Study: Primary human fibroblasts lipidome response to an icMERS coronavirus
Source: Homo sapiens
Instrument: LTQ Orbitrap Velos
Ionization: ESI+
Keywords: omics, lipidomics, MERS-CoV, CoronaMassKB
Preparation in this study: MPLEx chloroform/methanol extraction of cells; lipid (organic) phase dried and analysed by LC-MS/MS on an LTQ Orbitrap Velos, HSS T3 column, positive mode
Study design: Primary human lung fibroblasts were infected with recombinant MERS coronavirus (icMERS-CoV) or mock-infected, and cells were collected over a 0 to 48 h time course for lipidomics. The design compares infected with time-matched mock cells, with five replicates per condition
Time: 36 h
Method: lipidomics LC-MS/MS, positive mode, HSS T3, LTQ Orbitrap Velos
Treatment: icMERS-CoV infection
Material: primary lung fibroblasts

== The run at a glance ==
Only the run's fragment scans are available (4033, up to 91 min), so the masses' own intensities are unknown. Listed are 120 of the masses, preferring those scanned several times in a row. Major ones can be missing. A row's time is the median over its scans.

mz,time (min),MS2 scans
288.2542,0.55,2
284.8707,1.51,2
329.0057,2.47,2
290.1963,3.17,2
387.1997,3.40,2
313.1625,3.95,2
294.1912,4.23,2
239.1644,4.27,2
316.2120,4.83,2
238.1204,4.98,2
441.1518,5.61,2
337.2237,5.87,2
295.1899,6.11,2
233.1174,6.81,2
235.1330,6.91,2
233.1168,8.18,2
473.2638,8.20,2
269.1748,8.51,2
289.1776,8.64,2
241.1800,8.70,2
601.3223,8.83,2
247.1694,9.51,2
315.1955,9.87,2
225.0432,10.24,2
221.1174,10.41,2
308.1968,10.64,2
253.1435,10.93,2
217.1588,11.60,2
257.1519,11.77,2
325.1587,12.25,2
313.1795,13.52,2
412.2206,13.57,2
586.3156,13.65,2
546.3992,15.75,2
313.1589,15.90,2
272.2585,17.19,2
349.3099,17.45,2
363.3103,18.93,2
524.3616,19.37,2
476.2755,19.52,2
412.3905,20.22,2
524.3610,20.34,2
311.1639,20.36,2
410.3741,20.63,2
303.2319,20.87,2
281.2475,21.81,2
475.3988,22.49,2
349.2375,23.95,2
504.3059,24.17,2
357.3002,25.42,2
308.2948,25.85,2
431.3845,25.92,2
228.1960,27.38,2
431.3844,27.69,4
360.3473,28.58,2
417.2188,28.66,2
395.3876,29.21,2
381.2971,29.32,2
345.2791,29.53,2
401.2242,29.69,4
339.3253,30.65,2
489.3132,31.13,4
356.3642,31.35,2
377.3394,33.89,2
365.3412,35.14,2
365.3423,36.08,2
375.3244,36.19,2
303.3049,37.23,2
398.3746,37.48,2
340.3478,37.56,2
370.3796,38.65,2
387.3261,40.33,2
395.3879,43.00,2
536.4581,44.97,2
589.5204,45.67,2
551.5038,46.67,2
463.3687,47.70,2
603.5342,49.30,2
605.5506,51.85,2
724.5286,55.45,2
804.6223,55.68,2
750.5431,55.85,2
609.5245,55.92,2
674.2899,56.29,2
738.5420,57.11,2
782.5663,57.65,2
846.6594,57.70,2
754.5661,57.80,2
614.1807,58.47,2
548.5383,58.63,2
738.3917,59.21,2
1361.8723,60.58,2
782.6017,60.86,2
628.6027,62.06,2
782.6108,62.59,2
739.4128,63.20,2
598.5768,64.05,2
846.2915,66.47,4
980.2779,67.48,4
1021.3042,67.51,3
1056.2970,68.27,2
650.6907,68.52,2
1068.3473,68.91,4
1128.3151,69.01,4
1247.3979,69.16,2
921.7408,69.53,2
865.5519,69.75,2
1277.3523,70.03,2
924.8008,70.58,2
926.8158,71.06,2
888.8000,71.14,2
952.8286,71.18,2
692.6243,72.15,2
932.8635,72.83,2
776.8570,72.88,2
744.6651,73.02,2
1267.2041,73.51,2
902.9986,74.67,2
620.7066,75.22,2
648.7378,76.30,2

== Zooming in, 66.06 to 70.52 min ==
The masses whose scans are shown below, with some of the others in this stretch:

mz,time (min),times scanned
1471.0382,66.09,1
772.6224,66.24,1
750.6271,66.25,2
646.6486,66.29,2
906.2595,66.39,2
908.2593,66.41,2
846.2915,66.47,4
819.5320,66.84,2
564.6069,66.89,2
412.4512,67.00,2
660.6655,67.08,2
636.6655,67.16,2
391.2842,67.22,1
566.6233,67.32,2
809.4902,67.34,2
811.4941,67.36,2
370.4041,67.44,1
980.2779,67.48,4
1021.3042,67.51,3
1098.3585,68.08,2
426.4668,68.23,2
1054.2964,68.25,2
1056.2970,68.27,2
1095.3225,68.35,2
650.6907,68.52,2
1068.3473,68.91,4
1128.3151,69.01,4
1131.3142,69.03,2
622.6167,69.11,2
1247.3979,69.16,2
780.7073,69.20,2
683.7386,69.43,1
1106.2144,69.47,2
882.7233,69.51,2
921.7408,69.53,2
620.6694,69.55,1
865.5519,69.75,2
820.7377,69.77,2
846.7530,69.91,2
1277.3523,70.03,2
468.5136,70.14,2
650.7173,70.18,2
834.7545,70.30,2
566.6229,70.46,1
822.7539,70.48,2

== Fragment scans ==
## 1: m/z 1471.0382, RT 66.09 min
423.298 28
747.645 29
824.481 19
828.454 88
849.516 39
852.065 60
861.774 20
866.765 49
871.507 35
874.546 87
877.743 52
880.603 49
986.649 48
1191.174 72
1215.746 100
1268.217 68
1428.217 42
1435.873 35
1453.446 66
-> Tentative composition C81H150NO17P2+.

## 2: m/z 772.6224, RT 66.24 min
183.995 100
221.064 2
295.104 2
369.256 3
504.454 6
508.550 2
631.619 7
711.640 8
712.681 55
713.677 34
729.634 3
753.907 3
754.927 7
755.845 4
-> Tentative composition C44H87NO7P+. A better scan would help confirm this.

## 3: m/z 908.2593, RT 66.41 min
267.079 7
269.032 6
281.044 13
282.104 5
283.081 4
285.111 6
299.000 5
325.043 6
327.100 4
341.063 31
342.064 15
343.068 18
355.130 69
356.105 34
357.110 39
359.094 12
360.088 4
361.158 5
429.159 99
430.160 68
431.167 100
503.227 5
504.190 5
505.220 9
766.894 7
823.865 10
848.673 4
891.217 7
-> Likely siloxane background ion. A better scan would help confirm this. Estimated probability 0.93.

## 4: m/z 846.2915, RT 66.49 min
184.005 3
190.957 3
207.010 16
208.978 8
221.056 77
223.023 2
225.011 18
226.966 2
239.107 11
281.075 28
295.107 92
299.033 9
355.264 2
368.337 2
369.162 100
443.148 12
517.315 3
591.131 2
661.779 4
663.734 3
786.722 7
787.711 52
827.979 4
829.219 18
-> Likely siloxane background ion. A better scan would help confirm this. Estimated probability 0.93.

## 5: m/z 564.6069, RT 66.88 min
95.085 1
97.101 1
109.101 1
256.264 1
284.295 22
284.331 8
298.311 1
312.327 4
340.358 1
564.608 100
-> C38H78NO+; most likely C38H77NO as [M+H]+. No structure assigned. Estimated probability 0.96.
Peak assignments: 95.085 = C7H11+; 256.264 = C16H34NO+; 284.295 = C18H38NO+; 284.331 = C19H42N+; 312.327 = C20H42NO+; 564.608 = precursor
Structure candidates for C38H77NO [M+H]+, most likely first: N-octadecylicosanamide, CCCCCCCCCCCCCCCCCCCC(=O)NCCCCCCCCCCCCCCCCCC (28%); CCCCCCCCCCCCCCCCCCCCNC(=O)CCCCCCCCCCCCCCCCC (in silico) (8%); N-docosylhexadecanamide, CCCCCCCCCCCCCCCCCCCCCCNC(=O)CCCCCCCCCCCCCCC (7%); something else (57%)

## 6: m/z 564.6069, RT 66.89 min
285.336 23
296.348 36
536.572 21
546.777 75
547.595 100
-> Composition C38H78NO+; not identified further. A better scan would help confirm this.

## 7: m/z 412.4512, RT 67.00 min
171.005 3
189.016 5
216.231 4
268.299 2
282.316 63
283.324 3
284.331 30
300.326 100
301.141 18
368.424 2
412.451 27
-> C27H58NO+; most likely C27H58NO as [M]+. No structure assigned. Estimated probability 0.91. Likely class: Organonitrogen compounds.
Peak assignments: 282.316 = C19H40N+; 284.331 = C19H42N+; 300.326 = C19H42NO+; 412.451 = precursor

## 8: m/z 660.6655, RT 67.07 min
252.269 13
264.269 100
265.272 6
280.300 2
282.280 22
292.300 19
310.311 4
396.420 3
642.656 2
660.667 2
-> ceramide; Cer 18:1;O2/26:0; C44H87NO3; [M+H-H2O]+.
Peak assignments: 252.269 = C17H34N+; 264.269 = C18H34N+; 282.280 = C18H36NO+; 292.300 = C20H38N+; 660.667 = precursor

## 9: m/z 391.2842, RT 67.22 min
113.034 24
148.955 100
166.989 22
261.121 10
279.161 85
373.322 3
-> Tentative composition C24H39O4+. Some main peaks are unassigned, so the spectrum may be mixed.

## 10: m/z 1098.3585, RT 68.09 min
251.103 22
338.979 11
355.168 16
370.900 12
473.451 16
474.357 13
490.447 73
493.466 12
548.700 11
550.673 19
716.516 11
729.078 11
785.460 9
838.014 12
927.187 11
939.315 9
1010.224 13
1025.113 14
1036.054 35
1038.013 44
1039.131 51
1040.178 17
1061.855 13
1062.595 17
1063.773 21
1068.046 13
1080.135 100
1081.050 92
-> Likely siloxane background ion. A better scan would help confirm this. Estimated probability 0.93.

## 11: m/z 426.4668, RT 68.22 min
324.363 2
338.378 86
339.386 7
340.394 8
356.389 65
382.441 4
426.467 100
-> Composition C28H60NO+; not identified further. Estimated probability 0.98. Likely class: Organonitrogen compounds.
Peak assignments: 338.378 = C23H48N+; 340.394 = C23H50N+; 356.389 = C23H50NO+; 382.441 = C26H56N+; 426.467 = precursor

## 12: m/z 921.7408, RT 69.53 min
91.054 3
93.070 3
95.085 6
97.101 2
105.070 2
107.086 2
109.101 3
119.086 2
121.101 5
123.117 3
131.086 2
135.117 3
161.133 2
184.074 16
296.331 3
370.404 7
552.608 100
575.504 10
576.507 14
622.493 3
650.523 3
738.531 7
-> Small ions: 121.101 C9H13+, 95.085 C7H11+.

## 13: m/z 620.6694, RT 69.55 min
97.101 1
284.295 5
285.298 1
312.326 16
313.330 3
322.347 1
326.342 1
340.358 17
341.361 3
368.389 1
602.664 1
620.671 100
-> Tentative composition C42H86NO+. Estimated probability 0.67.
Peak assignments: 284.295 = C18H38NO+; 312.326 = C20H42NO+; 340.358 = C22H46NO+; 620.671 = precursor

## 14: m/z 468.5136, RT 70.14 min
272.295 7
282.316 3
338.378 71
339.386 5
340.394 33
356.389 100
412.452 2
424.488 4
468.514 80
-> C31H66NO+; most likely C31H66NO as [M]+. No structure assigned. Estimated probability 0.85.
Peak assignments: 272.295 = C17H38NO+; 338.378 = C23H48N+; 340.394 = C23H50N+; 356.389 = C23H50NO+; 424.488 = C29H62N+; 468.514 = precursor

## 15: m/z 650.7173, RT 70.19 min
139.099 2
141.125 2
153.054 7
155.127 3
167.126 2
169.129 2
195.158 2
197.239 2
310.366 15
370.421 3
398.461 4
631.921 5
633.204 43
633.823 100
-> Likely inorganic or metal-containing ion. A better scan would help confirm this. Estimated probability 0.75.

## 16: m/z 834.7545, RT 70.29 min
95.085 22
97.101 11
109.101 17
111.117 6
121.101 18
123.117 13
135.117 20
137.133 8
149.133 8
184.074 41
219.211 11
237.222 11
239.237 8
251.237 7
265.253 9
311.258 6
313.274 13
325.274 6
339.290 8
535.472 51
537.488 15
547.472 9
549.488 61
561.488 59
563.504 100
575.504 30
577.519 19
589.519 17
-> triacylglycerol; TG 49:2; C52H96O6; [M+NH4]+.
Peak assignments: 95.085 = C7H11+; 97.101 = C7H13+; 109.101 = C8H13+; 111.117 = C8H15+; 121.101 = C9H13+; 123.117 = C9H15+; 135.117 = C10H15+; 137.133 = C10H17+; 149.133 = C11H17+; 219.211 = C16H27+; 237.222 = C16H29O+; 239.237 = C16H31O+; 251.237 = C17H31O+; 265.253 = C18H33O+; 311.258 = C19H35O3+; 313.274 = C19H37O3+; 325.274 = C20H37O3+; 339.290 = C21H39O3+; 535.472 = C34H63O4+; 537.488 = C34H65O4+; 547.472 = C35H63O4+; 549.488 = C35H65O4+; 561.488 = C36H65O4+; 563.504 = C36H67O4+; 575.504 = C37H67O4+; 577.519 = C37H69O4+; 589.519 = C38H69O4+

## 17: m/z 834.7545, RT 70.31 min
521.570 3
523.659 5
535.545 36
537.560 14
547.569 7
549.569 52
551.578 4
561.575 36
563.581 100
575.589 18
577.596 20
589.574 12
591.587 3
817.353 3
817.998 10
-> Tentative composition C52H100NO6+.

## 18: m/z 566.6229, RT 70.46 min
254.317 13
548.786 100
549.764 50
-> Composition C38H80NO+; not identified further. A better scan would help confirm this.

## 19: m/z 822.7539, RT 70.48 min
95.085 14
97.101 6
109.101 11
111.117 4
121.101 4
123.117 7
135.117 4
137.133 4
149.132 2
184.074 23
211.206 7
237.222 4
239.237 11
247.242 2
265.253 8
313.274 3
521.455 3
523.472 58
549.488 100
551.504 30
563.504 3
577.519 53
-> Lipid: TG 48:1 (C51H96O6, [M+NH4]+).
Peak assignments: 95.085 = C7H11+; 97.101 = C7H13+; 109.101 = C8H13+; 121.101 = C9H13+; 123.117 = C9H15+; 137.133 = C10H17+; 211.206 = C14H27O+; 237.222 = C16H29O+; 239.237 = C16H31O+; 265.253 = C18H33O+; 523.472 = C33H63O4+; 549.488 = C35H65O4+; 551.504 = C35H67O4+; 577.519 = C37H69O4+

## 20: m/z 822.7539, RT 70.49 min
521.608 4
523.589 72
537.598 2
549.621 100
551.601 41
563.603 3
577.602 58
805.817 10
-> Composition C51H100NO6+; not identified further. A better scan would help confirm this. Estimated probability 0.98.

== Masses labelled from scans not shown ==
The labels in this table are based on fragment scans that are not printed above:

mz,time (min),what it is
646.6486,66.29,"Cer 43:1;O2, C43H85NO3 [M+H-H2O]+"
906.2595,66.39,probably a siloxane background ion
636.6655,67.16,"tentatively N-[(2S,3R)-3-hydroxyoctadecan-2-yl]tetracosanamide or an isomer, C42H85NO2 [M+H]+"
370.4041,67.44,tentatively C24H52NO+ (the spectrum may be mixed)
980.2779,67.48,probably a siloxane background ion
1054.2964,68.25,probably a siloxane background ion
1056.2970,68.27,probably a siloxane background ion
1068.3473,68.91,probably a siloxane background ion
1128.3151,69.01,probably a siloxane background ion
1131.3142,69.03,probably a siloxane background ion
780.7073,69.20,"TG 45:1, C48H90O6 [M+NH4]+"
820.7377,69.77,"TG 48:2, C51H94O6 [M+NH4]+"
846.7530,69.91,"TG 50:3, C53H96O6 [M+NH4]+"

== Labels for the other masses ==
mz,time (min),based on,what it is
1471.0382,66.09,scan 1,tentatively C81H150NO17P2+
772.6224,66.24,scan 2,tentatively C44H87NO7P+
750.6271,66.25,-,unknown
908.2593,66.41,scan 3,probably a siloxane background ion
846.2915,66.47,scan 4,probably a siloxane background ion
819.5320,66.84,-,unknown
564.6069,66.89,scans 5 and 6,probably C38H77NO [M+H]+
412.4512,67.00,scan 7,probably C27H58NO [M]+
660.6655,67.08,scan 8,"Cer 18:1;O2/26:0, C44H87NO3 [M+H-H2O]+"
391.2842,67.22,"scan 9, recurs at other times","tentatively C24H39O4+ (the spectrum may be mixed) (perhaps background, or a peak's tail)"
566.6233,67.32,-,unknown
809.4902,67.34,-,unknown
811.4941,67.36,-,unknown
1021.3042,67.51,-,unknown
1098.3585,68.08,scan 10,probably a siloxane background ion
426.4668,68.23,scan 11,C28H60NO+
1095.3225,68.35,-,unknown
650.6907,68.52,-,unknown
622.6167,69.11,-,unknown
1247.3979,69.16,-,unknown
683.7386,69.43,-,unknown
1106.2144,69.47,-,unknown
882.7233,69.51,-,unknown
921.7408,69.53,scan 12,unknown
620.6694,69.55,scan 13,tentatively C42H86NO+
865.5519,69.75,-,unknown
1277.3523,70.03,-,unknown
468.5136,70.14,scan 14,probably C31H66NO [M]+
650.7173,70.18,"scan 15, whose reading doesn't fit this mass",unknown
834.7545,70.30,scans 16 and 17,"TG 49:2, C52H96O6 [M+NH4]+"
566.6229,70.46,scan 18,probably C38H80NO+
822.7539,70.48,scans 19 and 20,"TG 48:1, C51H96O6 [M+NH4]+"